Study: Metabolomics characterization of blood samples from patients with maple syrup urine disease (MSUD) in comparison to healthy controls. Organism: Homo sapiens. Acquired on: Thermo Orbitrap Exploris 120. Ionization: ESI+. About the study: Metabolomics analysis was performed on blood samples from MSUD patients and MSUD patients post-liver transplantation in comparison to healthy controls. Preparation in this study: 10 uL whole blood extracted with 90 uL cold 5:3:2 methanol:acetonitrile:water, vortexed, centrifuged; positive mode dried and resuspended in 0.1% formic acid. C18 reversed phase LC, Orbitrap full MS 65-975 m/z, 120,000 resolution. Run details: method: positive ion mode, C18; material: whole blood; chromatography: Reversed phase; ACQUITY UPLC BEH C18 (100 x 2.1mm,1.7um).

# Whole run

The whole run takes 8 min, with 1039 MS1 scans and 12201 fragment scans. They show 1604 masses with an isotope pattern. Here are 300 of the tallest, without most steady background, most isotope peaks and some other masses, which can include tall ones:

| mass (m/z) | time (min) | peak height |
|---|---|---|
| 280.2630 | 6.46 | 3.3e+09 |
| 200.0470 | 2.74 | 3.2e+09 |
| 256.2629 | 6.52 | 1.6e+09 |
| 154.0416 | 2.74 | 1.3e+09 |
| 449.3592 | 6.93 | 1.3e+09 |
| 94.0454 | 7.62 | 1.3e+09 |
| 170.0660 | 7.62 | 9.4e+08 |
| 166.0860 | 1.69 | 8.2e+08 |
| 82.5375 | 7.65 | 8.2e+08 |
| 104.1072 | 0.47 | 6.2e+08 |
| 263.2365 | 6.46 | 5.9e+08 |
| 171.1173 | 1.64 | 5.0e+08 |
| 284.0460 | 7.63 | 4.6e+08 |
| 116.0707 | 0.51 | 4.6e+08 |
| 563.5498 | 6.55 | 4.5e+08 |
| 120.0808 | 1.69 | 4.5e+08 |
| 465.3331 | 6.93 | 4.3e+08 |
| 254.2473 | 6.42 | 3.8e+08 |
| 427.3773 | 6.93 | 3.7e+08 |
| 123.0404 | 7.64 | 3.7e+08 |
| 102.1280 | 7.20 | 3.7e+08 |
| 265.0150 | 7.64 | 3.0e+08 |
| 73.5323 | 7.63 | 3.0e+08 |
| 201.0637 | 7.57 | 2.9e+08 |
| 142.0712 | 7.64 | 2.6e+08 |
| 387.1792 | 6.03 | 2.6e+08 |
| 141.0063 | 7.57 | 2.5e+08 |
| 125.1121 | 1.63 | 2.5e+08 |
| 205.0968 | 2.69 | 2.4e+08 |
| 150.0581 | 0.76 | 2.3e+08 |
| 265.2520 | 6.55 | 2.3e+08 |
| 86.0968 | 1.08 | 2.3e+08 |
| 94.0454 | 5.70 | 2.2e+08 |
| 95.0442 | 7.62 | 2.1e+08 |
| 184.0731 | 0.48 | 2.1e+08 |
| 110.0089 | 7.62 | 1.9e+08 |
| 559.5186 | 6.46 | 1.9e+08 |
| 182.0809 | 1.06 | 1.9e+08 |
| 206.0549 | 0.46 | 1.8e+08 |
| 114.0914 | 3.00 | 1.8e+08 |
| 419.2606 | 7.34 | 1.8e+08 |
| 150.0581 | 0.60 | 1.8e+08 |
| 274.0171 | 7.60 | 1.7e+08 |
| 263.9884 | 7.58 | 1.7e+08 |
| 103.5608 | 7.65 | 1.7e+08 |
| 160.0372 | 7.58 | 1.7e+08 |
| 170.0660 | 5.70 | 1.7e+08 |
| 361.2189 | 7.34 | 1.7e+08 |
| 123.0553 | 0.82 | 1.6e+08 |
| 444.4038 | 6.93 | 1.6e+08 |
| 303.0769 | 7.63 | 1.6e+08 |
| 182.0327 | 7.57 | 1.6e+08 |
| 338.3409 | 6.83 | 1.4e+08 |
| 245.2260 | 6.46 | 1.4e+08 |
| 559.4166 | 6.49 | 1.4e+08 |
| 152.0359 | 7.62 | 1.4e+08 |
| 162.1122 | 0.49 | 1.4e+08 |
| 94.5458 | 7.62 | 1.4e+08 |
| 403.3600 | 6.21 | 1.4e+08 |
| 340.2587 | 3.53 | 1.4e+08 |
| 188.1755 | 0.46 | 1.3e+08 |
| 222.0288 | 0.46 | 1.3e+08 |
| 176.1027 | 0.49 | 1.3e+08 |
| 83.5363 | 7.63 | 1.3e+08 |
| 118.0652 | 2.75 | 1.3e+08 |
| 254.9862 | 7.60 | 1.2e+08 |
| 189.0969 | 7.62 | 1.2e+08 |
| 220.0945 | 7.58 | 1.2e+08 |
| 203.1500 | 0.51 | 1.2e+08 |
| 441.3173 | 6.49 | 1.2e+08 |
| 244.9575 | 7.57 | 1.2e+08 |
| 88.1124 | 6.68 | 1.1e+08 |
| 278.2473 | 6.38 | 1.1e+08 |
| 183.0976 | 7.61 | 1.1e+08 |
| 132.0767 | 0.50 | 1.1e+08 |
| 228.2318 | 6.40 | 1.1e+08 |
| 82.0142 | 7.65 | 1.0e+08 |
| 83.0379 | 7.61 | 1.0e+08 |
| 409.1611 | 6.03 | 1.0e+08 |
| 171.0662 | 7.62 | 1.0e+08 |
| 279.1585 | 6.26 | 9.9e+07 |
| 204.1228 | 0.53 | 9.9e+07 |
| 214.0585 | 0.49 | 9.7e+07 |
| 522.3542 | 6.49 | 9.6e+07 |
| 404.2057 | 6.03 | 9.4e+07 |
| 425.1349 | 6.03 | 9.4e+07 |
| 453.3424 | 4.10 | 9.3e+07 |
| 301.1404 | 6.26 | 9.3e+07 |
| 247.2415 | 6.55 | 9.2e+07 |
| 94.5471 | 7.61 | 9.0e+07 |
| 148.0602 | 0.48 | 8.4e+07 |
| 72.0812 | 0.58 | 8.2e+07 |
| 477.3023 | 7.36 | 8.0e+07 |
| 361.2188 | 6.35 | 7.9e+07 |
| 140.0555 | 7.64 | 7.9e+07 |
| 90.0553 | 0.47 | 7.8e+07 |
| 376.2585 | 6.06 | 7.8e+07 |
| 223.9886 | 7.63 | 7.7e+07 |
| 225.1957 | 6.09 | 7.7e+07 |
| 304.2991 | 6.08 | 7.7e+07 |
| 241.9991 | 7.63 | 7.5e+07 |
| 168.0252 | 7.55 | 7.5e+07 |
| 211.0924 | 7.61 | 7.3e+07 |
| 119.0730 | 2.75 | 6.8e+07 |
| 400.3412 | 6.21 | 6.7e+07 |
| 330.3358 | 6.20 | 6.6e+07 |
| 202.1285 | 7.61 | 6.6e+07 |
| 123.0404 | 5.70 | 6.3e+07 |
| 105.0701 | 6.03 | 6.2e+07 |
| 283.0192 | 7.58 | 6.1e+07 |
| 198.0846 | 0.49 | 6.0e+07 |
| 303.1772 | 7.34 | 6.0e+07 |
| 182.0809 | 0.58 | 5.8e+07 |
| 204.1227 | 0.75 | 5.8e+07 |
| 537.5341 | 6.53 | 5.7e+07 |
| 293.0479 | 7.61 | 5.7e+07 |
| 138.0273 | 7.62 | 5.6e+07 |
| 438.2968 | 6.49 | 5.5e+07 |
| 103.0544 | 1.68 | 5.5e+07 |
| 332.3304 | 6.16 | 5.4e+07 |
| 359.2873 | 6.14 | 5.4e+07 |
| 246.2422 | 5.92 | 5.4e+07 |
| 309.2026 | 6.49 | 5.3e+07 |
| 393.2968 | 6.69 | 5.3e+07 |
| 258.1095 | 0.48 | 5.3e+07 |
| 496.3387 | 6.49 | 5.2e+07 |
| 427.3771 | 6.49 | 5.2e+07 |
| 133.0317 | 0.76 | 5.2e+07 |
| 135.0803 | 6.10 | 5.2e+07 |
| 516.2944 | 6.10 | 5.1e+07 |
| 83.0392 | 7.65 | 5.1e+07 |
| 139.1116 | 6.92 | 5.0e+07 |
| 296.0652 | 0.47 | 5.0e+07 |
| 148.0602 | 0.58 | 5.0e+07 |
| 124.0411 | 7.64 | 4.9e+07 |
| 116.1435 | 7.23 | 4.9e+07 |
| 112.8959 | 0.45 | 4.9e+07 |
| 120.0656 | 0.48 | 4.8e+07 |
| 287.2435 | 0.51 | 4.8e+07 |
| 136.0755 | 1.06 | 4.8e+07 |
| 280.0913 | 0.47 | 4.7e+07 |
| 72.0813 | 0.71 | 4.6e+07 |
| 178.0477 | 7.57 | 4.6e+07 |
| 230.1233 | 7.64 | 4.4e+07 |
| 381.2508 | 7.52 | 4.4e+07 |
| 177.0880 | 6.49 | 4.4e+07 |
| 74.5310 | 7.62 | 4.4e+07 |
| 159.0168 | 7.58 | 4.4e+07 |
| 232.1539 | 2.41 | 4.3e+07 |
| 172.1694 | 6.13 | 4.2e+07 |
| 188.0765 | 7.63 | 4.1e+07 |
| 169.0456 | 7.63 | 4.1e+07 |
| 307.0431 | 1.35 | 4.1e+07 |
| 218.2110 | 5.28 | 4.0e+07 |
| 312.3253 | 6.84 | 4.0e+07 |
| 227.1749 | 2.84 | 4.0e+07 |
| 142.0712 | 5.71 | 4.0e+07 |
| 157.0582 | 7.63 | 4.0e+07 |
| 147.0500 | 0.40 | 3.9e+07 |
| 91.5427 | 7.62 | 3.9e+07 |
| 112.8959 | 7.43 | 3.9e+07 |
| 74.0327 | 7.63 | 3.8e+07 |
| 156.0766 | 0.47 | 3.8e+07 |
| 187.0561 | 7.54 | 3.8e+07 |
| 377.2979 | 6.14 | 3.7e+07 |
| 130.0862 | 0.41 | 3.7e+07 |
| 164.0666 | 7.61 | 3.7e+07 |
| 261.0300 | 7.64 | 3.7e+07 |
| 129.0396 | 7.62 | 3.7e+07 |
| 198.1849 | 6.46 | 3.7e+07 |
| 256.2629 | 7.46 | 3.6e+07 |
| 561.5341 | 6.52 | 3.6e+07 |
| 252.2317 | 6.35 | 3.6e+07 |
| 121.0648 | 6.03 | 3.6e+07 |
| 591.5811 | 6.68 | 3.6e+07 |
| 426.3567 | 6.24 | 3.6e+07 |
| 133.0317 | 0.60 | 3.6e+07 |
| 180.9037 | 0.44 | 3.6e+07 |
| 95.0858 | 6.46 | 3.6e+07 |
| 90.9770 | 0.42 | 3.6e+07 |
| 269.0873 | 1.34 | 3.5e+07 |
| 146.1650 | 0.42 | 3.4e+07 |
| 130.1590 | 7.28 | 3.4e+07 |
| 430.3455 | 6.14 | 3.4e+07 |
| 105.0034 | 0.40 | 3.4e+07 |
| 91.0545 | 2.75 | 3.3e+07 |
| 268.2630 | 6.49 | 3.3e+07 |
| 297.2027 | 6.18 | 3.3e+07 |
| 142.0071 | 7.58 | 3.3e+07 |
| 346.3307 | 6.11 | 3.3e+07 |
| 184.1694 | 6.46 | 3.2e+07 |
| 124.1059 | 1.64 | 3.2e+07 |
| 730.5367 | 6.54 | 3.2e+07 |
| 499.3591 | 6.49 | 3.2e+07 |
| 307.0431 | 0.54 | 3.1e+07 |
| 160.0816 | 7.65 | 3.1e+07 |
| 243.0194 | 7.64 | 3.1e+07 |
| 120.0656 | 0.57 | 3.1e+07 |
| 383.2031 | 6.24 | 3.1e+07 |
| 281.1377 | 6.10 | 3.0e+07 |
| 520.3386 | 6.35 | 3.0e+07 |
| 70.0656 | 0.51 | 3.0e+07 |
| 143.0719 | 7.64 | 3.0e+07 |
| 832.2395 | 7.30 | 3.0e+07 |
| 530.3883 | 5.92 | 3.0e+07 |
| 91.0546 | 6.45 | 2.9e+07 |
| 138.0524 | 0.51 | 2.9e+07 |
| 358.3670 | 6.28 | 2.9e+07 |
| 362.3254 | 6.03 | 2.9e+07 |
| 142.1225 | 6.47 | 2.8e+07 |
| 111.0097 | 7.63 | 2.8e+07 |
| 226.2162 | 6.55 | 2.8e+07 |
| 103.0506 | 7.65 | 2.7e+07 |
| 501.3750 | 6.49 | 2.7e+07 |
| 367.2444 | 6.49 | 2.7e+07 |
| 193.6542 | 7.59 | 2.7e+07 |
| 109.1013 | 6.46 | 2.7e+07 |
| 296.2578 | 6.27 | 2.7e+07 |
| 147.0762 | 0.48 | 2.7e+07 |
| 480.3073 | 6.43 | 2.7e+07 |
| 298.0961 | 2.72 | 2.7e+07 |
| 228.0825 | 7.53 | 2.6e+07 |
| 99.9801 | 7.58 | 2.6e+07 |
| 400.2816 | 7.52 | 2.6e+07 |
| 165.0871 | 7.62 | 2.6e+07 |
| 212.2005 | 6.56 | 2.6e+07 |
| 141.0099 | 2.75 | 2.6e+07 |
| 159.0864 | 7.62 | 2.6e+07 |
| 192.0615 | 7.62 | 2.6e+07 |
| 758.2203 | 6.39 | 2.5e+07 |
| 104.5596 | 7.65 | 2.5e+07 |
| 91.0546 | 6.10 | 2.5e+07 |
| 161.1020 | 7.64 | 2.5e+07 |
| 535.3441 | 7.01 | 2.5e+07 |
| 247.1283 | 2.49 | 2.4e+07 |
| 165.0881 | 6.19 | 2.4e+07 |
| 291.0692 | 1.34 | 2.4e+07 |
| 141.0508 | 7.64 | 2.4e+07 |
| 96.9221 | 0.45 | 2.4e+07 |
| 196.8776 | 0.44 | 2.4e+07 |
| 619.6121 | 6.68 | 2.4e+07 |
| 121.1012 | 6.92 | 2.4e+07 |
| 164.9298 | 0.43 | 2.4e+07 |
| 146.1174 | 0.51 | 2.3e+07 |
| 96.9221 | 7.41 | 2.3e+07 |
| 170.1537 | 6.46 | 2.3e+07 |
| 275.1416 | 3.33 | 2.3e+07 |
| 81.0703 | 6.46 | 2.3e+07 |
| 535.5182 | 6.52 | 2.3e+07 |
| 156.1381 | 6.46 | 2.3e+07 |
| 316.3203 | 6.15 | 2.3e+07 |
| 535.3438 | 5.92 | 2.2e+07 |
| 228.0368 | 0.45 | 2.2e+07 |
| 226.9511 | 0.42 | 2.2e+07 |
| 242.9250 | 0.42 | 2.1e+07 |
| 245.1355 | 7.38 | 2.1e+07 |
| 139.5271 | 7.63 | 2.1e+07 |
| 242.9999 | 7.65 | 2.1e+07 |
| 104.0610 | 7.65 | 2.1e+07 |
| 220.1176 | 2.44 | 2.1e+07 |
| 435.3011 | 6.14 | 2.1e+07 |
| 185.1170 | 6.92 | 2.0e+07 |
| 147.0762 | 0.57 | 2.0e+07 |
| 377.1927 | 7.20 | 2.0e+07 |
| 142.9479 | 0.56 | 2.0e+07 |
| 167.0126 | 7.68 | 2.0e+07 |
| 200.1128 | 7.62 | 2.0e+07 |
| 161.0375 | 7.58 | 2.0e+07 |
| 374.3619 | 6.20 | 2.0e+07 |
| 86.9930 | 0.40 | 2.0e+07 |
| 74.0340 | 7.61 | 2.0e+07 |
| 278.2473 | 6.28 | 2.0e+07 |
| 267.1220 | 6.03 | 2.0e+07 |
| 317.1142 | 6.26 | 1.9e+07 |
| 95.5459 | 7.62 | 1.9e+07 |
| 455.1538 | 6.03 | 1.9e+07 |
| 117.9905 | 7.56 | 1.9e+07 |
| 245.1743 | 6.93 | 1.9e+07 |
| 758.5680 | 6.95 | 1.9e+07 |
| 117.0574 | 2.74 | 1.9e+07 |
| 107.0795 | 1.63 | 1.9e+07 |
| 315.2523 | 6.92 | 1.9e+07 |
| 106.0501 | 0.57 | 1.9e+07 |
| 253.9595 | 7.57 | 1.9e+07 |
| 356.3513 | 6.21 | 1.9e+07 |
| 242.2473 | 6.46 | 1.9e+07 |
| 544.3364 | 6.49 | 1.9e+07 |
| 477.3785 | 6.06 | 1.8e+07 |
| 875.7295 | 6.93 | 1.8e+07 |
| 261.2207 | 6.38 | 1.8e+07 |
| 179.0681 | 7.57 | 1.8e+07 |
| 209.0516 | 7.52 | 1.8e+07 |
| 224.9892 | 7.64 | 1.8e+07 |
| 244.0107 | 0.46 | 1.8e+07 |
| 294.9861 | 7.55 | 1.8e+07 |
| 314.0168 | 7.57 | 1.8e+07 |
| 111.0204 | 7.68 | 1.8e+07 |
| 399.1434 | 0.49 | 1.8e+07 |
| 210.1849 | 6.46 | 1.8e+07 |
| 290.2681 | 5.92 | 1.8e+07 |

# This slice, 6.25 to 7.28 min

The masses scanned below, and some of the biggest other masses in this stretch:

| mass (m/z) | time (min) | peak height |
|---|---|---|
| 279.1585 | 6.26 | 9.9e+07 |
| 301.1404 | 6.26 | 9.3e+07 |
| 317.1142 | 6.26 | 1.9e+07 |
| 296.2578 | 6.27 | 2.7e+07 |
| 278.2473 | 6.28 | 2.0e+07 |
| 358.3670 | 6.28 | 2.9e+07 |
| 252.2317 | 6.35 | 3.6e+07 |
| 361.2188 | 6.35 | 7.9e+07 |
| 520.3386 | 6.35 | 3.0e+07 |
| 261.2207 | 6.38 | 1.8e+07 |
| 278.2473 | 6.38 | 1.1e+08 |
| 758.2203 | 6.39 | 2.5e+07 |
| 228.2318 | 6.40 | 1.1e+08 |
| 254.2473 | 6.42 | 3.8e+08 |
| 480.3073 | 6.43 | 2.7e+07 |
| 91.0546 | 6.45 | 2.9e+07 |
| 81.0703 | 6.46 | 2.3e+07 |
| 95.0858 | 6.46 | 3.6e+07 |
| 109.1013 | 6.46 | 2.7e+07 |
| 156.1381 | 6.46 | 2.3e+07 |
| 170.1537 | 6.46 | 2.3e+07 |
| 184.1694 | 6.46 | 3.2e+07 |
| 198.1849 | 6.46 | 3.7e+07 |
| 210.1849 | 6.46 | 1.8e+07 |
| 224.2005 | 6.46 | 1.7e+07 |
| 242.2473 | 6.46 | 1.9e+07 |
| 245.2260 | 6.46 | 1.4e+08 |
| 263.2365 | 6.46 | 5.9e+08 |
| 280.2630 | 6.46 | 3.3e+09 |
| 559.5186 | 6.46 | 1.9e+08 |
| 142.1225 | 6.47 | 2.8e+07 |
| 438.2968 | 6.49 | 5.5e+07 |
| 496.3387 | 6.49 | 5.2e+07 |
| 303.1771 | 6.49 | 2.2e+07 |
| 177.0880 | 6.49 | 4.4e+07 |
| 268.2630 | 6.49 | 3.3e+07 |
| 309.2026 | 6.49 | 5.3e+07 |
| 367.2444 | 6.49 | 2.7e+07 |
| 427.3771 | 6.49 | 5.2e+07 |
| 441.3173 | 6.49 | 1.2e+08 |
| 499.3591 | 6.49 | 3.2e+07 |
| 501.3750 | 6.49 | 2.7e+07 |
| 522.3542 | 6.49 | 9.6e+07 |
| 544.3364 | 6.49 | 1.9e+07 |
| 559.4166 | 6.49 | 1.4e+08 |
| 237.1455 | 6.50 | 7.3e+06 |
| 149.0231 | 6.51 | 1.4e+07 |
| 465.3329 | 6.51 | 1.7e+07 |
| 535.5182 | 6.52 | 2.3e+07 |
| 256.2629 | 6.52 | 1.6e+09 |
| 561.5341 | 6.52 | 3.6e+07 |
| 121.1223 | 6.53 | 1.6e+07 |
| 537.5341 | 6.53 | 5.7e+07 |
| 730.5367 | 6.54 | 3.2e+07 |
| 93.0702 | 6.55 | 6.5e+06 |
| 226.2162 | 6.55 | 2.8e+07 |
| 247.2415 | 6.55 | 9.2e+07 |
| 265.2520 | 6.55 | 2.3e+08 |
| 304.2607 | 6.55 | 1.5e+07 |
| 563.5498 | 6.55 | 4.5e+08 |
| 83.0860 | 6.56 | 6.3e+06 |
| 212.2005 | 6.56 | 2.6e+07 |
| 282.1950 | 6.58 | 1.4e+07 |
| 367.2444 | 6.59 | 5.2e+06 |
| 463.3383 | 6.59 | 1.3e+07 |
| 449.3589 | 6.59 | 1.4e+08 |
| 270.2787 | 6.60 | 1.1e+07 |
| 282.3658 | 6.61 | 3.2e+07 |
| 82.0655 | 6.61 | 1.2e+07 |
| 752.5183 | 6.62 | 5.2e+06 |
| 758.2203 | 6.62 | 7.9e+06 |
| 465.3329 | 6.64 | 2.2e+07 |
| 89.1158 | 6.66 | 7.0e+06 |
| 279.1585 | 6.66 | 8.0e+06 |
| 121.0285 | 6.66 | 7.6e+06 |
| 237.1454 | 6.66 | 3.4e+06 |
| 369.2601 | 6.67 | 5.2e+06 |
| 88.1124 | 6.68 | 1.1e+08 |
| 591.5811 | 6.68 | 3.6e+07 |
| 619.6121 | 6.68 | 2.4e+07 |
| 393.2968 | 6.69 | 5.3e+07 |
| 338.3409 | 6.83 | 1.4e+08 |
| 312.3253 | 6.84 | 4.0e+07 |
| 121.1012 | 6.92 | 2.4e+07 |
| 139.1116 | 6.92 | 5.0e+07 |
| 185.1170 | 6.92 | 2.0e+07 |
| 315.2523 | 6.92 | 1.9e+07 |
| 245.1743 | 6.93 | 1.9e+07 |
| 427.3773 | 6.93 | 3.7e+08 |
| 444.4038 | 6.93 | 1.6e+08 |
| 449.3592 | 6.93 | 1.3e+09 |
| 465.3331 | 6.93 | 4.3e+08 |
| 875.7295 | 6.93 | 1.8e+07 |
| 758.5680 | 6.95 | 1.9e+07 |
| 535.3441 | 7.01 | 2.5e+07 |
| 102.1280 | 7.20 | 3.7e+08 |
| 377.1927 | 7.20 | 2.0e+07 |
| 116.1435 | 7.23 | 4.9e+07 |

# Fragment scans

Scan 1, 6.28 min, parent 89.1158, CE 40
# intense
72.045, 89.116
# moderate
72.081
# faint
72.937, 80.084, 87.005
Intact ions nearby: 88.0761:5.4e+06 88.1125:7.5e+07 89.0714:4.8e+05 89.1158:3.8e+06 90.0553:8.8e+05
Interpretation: No confident formula. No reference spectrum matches.

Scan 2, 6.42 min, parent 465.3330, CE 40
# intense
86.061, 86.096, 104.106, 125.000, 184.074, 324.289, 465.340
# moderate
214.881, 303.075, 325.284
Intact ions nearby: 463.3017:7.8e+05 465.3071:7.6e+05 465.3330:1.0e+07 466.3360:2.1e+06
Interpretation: By mass alone: 86.096 C5H12N+, 86.061 C4H8NO+. No confident formula. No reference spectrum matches.

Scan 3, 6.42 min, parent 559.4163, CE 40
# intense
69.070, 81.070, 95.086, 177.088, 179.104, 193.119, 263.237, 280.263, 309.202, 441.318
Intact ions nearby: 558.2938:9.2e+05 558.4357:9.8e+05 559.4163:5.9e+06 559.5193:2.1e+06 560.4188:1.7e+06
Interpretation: By mass alone: 95.086 C7H11+, 81.070 C6H9+, 69.070 C5H9+. No confident formula. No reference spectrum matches.

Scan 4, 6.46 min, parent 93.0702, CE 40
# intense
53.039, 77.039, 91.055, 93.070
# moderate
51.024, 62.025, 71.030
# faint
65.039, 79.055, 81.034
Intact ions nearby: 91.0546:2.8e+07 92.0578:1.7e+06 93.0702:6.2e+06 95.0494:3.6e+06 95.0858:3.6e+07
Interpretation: Composition C7H9+; not identified further.

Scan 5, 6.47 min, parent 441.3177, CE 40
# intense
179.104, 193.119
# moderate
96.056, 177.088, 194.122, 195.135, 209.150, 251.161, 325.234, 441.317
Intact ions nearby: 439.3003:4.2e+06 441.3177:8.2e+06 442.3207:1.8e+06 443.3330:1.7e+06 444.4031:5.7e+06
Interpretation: By mass alone: 96.056 C4H6N3+. Formula candidates: C21H41N6O4+ 0.16. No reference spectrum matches.

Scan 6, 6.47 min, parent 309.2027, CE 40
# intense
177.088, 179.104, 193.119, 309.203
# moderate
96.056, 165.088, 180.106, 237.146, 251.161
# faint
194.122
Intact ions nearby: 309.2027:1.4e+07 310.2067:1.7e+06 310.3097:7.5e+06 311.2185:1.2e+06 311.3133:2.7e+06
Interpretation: By mass alone: 96.056 C4H6N3+. Formula candidates: C14H25N6O2+ 0.45. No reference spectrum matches.

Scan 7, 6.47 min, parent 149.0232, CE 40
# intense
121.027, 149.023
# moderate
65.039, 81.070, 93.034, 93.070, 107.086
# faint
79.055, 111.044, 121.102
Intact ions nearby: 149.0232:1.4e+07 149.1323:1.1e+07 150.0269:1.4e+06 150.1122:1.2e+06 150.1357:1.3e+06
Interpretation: Composition C8H5O3+; not identified further.

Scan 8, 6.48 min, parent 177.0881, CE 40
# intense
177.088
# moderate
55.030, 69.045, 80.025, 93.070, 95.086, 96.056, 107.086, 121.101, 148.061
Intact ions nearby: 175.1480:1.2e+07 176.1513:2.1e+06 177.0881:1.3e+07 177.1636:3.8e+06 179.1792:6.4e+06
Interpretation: Likely formula C7H8N6 ([M+H]+, ion C7H9N6+).
Peak assignments: 177.088 = precursor; 148.061 = C6H6N5+; 96.056 = C4H6N3+; 80.025 = C3H2N3+; 69.045 = C3H5N2+; 55.030 = C2H3N2+

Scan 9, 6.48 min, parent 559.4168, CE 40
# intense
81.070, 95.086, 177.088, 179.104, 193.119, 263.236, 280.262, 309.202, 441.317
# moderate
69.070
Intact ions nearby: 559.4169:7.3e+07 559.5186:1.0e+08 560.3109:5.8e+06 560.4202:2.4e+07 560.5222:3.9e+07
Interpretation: By mass alone: 95.086 C7H11+, 81.070 C6H9+, 69.070 C5H9+. No confident formula. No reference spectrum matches. The spectrum may be mixed.

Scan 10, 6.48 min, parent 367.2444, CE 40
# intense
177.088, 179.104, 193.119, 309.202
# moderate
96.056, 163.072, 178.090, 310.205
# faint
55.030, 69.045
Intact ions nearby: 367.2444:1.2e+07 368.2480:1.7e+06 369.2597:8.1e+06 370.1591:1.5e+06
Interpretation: By mass alone: 96.056 C4H6N3+. Formula candidates: C17H31N6O3+ 0.34. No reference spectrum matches.

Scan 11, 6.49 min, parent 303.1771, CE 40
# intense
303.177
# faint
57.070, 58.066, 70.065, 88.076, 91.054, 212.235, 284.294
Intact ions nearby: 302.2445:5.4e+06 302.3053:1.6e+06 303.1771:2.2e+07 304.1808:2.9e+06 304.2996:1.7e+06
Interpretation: By mass alone: 91.054 C7H7+, 88.076 C4H10NO+, 70.065 C4H8N+, 57.070 C4H9+. No confident formula. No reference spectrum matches.

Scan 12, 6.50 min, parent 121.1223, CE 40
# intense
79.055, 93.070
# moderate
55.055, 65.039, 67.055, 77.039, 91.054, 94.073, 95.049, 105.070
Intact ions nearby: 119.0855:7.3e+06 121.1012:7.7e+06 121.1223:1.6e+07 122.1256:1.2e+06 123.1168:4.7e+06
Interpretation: No confident formula. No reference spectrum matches.

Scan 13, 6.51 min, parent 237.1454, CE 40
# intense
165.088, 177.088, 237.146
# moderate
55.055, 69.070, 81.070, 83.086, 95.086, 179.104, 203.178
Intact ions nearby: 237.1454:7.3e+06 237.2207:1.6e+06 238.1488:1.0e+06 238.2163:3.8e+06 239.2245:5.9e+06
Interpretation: Tentative composition C12H22NaO3+. The call may need more than this one scan.
Peak assignments: 237.146 = precursor; 179.104 = C9H16NaO2+; 177.088 = C9H14NaO2+; 165.088 = C8H14NaO2+; 95.086 = C7H11+; 83.086 = C6H11+; 81.070 = C6H9+; 69.070 = C5H9+; 55.055 = C4H7+

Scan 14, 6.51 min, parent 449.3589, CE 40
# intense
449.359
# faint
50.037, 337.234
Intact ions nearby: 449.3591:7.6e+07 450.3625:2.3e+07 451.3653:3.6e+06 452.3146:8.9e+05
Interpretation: Likely formula C26H50O4 ([M+Na]+, ion C26H50NaO4+). Class: Fatty Acyls.
Peak assignments: 449.359 = precursor; 337.234 = C18H34NaO4+
Structure candidates for C26H50O4 [M+Na]+, most likely first: bis (2ethylhexyl) sebacate, CCCCC(CC)COC(=O)CCCCCCCCC(=O)OCC(CC)CCCC, p=0.16; Dioctyl sebacate, CCCCCCCCOC(=O)CCCCCCCCC(=O)OCCCCCCCC, p=0.12; bis(6-methylheptyl) decanedioate, CC(C)CCCCCOC(=O)CCCCCCCCC(=O)OCCCCCC(C)C, p=0.07; other, p=0.65

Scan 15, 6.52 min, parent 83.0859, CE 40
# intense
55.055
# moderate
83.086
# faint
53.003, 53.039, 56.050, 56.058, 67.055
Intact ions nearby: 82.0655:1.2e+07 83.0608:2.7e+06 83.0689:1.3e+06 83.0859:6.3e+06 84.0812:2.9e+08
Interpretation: Losses from the precursor: C2H4 to 55.055. By mass alone: 55.055 C4H7+. No confident formula. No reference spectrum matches.

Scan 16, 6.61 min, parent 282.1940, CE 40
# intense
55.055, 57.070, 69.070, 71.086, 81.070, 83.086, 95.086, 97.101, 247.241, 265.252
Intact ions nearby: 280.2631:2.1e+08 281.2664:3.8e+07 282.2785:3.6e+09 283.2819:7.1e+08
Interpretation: By mass alone: 97.101 C7H13+, 95.086 C7H11+, 83.086 C6H11+, 81.070 C6H9+, 71.086 C5H11+, 69.070 C5H9+, 57.070 C4H9+, 55.055 C4H7+. No confident formula. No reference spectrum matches. The spectrum may be mixed.

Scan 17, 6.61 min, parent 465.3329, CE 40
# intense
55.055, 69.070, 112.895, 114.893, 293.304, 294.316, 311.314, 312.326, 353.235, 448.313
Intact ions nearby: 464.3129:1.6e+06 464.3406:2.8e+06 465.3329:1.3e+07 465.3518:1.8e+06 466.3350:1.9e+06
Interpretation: Composition C26H50KO4+; not identified further. This ion alone may not settle the call.

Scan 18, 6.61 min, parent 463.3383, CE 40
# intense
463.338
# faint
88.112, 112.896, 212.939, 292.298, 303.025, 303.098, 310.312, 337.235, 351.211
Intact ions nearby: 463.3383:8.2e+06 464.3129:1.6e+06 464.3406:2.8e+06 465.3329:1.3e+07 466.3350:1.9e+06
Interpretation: Composition C26H48NaO5+; not identified further. This ion alone may not settle the call.

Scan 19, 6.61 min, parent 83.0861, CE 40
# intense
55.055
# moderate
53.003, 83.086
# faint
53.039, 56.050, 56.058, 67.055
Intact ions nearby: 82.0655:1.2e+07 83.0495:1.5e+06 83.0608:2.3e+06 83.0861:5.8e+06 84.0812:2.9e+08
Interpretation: Losses from the precursor: C2H4 to 55.055. By mass alone: 55.055 C4H7+. No confident formula. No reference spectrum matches. The spectrum may be mixed.

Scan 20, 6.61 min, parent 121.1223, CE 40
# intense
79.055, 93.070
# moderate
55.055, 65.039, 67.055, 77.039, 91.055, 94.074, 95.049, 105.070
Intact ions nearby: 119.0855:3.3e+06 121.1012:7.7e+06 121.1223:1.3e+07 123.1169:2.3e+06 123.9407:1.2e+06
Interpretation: No confident formula. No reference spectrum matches.

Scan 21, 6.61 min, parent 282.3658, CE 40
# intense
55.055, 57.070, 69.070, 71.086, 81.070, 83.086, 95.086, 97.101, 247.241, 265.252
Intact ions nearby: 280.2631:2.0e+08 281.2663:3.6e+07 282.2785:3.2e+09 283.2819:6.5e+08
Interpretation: By mass alone: 81.070 C6H9+, 71.086 C5H11+, 69.070 C5H9+, 57.070 C4H9+, 55.055 C4H7+. No confident formula. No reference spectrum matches. The spectrum may be mixed.

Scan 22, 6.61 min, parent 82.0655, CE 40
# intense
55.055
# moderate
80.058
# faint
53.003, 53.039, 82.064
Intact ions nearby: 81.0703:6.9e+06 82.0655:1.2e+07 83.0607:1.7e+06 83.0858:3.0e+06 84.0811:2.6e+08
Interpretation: Tentative composition C5H8N+.
Peak assignments: 55.055 = C4H7+; 53.039 = C4H5+

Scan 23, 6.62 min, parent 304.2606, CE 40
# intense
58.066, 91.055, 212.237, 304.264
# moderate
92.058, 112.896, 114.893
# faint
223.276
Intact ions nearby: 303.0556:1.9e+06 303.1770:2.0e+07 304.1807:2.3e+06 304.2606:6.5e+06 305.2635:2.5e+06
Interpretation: Tentative composition C18H35NNaO+. This ion alone may not settle the call.
Peak assignments: 304.264 = precursor; 212.237 = C14H30N+; 91.055 = C7H7+; 58.066 = C3H8N+

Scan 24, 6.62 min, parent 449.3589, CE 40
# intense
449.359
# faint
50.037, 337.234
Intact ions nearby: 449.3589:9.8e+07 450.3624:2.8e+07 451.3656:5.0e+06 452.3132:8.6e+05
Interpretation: Likely formula C26H50O4 ([M+Na]+, ion C26H50NaO4+).

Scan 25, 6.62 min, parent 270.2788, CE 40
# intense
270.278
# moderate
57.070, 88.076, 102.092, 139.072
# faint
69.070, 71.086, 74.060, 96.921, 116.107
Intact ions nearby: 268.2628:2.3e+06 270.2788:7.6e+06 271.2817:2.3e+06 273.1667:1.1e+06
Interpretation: [M+H]+ of C17H35NO; a weak lead is Heptadecanamide, CCCCCCCCCCCCCCCCC(N)=O or something close to it. Class: Fatty Acyls.
Peak assignments: 270.278 = precursor; 116.107 = C6H14NO+; 102.092 = C5H12NO+; 88.076 = C4H10NO+; 74.060 = C3H8NO+; 71.086 = C5H11+; 69.070 = C5H9+; 57.070 = C4H9+

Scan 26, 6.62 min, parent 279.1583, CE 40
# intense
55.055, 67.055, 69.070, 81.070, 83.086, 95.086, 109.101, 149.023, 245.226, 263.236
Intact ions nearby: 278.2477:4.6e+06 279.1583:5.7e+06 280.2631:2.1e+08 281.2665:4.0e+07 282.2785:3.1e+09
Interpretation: Likely formula C16H22O4 ([M+H]+, ion C16H23O4+). Class: Benzene and substituted derivatives.
Peak assignments: 149.023 = C8H5O3+; 109.101 = C8H13+; 95.086 = C7H11+; 83.086 = C6H11+; 81.070 = C6H9+; 69.070 = C5H9+; 67.055 = C5H7+; 55.055 = C4H7+

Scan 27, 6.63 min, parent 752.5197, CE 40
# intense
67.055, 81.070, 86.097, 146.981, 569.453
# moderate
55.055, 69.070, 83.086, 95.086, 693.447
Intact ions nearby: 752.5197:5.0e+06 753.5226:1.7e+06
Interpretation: Tentatively the lipid PC 32:2 (C40H76NO8P, [M+Na]+).
Peak assignments: 693.447 = C37H67NaO8P+; 146.981 = C2H5NaO4P+; 95.086 = C7H11+; 86.097 = C5H12N+; 83.086 = C6H11+; 81.070 = C6H9+; 69.070 = C5H9+; 67.055 = C5H7+; 55.055 = C4H7+

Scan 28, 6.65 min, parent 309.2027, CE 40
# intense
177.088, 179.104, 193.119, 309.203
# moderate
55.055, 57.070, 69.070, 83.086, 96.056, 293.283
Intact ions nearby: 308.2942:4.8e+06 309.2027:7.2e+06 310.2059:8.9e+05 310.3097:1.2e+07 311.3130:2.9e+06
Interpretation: Tentative composition C16H30NaO4+. The call may need more than this one scan.
Peak assignments: 309.203 = precursor; 193.119 = C10H18NaO2+; 179.104 = C9H16NaO2+; 177.088 = C9H14NaO2+; 83.086 = C6H11+; 69.070 = C5H9+; 57.070 = C4H9+; 55.055 = C4H7+

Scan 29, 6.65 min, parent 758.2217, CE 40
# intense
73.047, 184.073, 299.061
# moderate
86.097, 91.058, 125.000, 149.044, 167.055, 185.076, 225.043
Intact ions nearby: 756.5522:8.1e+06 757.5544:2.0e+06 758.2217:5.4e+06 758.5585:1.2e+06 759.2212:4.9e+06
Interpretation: By mass alone: 149.044 C5H9O5+, 86.097 C5H12N+. No confident formula. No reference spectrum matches.

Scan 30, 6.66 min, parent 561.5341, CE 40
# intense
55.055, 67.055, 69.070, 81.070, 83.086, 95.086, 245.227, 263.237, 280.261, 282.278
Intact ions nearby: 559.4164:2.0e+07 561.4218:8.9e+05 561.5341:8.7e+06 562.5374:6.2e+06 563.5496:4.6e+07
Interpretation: By mass alone: 95.086 C7H11+, 83.086 C6H11+, 81.070 C6H9+, 69.070 C5H9+, 67.055 C5H7+, 55.055 C4H7+. No confident formula. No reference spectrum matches.

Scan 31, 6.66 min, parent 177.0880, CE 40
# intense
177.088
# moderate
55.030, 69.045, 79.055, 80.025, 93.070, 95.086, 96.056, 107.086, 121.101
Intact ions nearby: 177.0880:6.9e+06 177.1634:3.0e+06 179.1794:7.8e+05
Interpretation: Elutes with scan 28, whose fragments include this mass, so it may be a piece broken off in the ion source. From this scan alone: Likely formula C7H8N6 ([M+H]+, ion C7H9N6+).
Peak assignments: 177.088 = precursor; 96.056 = C4H6N3+; 80.025 = C3H2N3+; 69.045 = C3H5N2+; 55.030 = C2H3N2+

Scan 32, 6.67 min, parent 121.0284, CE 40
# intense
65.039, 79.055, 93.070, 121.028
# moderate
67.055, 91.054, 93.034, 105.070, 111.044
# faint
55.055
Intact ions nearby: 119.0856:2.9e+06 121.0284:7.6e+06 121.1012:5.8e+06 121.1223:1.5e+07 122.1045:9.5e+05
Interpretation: Composition C7H5O2+; not identified further. The spectrum may be mixed.

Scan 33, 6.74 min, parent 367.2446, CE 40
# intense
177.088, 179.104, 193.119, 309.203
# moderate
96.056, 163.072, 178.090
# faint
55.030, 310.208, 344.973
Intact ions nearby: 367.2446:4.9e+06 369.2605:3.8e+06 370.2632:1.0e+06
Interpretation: By mass alone: 96.056 C4H6N3+. Formula candidates: C17H31N6O3+ 0.34. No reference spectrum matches.

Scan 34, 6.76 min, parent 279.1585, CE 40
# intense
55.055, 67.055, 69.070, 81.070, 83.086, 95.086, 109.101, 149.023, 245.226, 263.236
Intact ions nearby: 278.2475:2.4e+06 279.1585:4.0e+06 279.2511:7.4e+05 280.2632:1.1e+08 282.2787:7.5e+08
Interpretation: Likely formula C16H22O4 ([M+H]+, ion C16H23O4+). Class: Benzene and substituted derivatives.
Peak assignments: 149.023 = C8H5O3+; 109.101 = C8H13+; 95.086 = C7H11+; 83.086 = C6H11+; 81.070 = C6H9+; 69.070 = C5H9+; 67.055 = C5H7+; 55.055 = C4H7+

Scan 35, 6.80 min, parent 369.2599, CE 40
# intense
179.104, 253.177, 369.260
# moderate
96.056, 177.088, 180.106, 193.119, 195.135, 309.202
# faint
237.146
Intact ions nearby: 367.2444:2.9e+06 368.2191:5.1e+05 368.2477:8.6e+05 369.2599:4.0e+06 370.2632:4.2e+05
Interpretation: By mass alone: 96.056 C4H6N3+. Formula candidates: C17H33N6O3+ 0.33. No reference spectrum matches.

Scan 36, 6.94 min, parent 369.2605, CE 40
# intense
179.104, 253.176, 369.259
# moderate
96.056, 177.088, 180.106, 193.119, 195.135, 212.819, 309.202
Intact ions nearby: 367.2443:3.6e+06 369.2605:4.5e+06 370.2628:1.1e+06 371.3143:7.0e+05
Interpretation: By mass alone: 96.056 C4H6N3+. Formula candidates: C17H33N6O3+ 0.09. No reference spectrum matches.

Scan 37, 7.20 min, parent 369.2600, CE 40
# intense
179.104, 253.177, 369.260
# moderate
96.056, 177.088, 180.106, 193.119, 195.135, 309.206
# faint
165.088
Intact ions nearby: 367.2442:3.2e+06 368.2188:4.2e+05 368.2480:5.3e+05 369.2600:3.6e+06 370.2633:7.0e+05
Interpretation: By mass alone: 96.056 C4H6N3+. Formula candidates: C17H33N6O3+ 0.13. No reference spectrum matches.

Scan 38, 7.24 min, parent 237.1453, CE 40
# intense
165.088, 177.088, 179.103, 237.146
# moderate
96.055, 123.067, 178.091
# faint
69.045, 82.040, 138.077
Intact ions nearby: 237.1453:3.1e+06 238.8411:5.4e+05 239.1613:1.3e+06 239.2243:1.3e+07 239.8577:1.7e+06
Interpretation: By mass alone: 123.067 C5H7N4+, 96.055 C4H6N3+. No confident formula. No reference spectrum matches.

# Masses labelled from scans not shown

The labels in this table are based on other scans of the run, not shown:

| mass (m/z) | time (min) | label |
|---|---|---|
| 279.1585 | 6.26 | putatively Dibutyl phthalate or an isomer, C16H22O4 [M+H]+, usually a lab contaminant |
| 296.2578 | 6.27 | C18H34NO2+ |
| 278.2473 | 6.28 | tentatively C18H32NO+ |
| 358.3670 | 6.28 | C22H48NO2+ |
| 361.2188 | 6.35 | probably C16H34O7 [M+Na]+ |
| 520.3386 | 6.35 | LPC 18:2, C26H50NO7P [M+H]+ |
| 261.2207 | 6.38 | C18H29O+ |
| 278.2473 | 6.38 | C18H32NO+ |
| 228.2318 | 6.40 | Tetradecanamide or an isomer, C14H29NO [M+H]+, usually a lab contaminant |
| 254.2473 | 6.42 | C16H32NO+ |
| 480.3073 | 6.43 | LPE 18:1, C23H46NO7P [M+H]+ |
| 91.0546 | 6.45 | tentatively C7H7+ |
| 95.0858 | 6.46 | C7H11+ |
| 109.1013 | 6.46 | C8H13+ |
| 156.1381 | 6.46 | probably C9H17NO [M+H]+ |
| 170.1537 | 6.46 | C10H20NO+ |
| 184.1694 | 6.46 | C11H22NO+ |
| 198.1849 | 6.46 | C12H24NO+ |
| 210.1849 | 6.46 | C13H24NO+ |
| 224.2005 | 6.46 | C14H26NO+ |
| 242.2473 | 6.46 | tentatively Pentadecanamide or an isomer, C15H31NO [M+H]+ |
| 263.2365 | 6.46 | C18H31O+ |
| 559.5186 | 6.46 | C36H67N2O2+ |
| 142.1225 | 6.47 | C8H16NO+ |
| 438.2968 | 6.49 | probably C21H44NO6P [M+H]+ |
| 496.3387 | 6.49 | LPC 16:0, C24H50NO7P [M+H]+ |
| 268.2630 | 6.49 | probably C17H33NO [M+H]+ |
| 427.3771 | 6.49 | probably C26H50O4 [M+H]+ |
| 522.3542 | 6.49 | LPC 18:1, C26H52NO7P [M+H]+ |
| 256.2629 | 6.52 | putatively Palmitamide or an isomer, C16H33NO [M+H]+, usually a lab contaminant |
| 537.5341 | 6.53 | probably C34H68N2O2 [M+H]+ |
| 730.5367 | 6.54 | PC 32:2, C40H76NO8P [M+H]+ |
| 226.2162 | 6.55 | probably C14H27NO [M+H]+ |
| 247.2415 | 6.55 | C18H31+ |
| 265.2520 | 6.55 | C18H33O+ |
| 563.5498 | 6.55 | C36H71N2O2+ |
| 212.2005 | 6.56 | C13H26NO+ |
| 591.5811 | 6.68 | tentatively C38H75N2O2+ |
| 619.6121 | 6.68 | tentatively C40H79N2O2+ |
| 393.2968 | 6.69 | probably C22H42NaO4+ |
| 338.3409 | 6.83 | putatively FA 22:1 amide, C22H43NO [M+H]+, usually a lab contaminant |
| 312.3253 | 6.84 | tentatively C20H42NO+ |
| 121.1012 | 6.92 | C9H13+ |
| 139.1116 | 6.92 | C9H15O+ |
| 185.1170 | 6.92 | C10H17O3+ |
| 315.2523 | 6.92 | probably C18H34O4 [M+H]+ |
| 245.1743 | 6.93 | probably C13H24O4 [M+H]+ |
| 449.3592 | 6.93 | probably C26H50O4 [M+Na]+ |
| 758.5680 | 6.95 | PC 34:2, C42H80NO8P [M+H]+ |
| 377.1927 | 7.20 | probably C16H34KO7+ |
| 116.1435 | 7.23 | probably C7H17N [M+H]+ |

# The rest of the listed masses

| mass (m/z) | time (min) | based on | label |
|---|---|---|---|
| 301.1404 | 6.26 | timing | probably [M+Na]+ of the molecule that gives 279.1585 (putatively Dibutyl phthalate or an isomer), usually a lab contaminant |
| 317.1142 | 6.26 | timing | probably [M+K]+ of the molecule that gives 279.1585 (putatively Dibutyl phthalate or an isomer), usually a lab contaminant |
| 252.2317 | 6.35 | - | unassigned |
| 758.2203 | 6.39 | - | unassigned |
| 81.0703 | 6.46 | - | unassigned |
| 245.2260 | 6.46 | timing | probably [M+H-H2O]+ of the molecule that gives 263.2365 (C18H30O) |
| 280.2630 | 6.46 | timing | probably [M+NH4]+ of the molecule that gives 263.2365 (C18H30O) |
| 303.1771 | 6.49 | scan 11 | unassigned |
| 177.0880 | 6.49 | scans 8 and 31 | probably C7H8N6 [M+H]+ |
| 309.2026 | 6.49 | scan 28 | tentatively C16H30NaO4+ |
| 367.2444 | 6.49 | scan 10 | unassigned |
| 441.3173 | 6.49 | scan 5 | unassigned |
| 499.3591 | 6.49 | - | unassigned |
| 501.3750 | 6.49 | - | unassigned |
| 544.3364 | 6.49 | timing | probably [M+Na]+ of the molecule that gives 522.3542 (LPC 18:1) |
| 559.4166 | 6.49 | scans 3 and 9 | unassigned |
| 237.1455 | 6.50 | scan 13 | tentatively C12H22NaO3+ |
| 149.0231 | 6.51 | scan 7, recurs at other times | probably C8H5O3+ (perhaps background, or a peak's tail) |
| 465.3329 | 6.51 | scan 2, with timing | probably [M+K]+ of the molecule that gives 427.3771 (C26H50O4) |
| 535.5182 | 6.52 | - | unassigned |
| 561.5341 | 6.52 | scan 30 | unassigned |
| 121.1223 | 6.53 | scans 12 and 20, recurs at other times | unassigned (perhaps background, or a peak's tail) |
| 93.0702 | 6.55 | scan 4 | probably C7H9+ |
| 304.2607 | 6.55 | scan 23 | tentatively C18H35NNaO+ |
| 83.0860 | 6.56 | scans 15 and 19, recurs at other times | unassigned (perhaps background, or a peak's tail) |
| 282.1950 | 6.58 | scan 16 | unassigned |
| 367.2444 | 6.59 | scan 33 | unassigned |
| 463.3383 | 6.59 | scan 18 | probably C26H48NaO5+ |
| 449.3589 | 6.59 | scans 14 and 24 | probably C26H50O4 [M+Na]+ |
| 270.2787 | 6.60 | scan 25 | tentatively Heptadecanamide or an isomer, C17H35NO [M+H]+, usually a lab contaminant |
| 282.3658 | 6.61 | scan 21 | unassigned |
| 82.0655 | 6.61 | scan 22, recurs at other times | tentatively C5H8N+ (perhaps background, or a peak's tail) |
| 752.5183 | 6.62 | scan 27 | tentatively PC 32:2, C40H76NO8P [M+Na]+ |
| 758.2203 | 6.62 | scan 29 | unassigned |
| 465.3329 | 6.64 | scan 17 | probably C26H50KO4+ |
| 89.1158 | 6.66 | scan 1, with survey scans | probably an isotope peak of 88.1124 |
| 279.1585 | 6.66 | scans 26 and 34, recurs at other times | probably C16H22O4 [M+H]+ (perhaps background, or a peak's tail) |
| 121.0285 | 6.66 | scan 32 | probably C7H5O2+ (the spectrum may be mixed) |
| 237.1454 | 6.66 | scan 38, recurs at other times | unassigned (perhaps background, or a peak's tail) |
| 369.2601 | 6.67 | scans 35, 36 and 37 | unassigned |
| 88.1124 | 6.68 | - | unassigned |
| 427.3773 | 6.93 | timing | probably [M+H]+ of the molecule that gives 449.3592 (C26H50O4) |
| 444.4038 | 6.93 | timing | probably [M+NH4]+ of the molecule that gives 449.3592 (C26H50O4) |
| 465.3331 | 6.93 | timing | probably [M+K]+ of the molecule that gives 449.3592 (C26H50O4) |
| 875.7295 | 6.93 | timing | probably [2M+Na]+ of the molecule that gives 449.3592 (C26H50O4) |
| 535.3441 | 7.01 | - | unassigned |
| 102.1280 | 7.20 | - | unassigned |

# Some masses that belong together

- At 6.26 min, 3 masses probably come from one molecule, putatively Dibutyl phthalate or an isomer (C16H22O4), usually a lab contaminant: 279.1585 [M+H]+, 301.1404 [M+Na]+ and 317.1142 [M+K]+.
- At 6.46 min, 3 masses probably come from one molecule, C18H30O: 263.2365 [M+H]+, 280.2630 [M+NH4]+ and 245.2260 [M+H-H2O]+.
- At 6.49 min, 2 masses probably come from one molecule, LPC 18:1 (C26H52NO7P): 522.3542 [M+H]+ and 544.3364 [M+Na]+.
- At 6.49 min, 2 masses probably come from one molecule, C26H50O4: 427.3771 [M+H]+ and 465.3329 [M+K]+.
- At 6.93 min, 5 masses probably come from one molecule, C26H50O4: 449.3592 [M+Na]+, 427.3773 [M+H]+, 444.4038 [M+NH4]+, 465.3331 [M+K]+ and 875.7295 [2M+Na]+.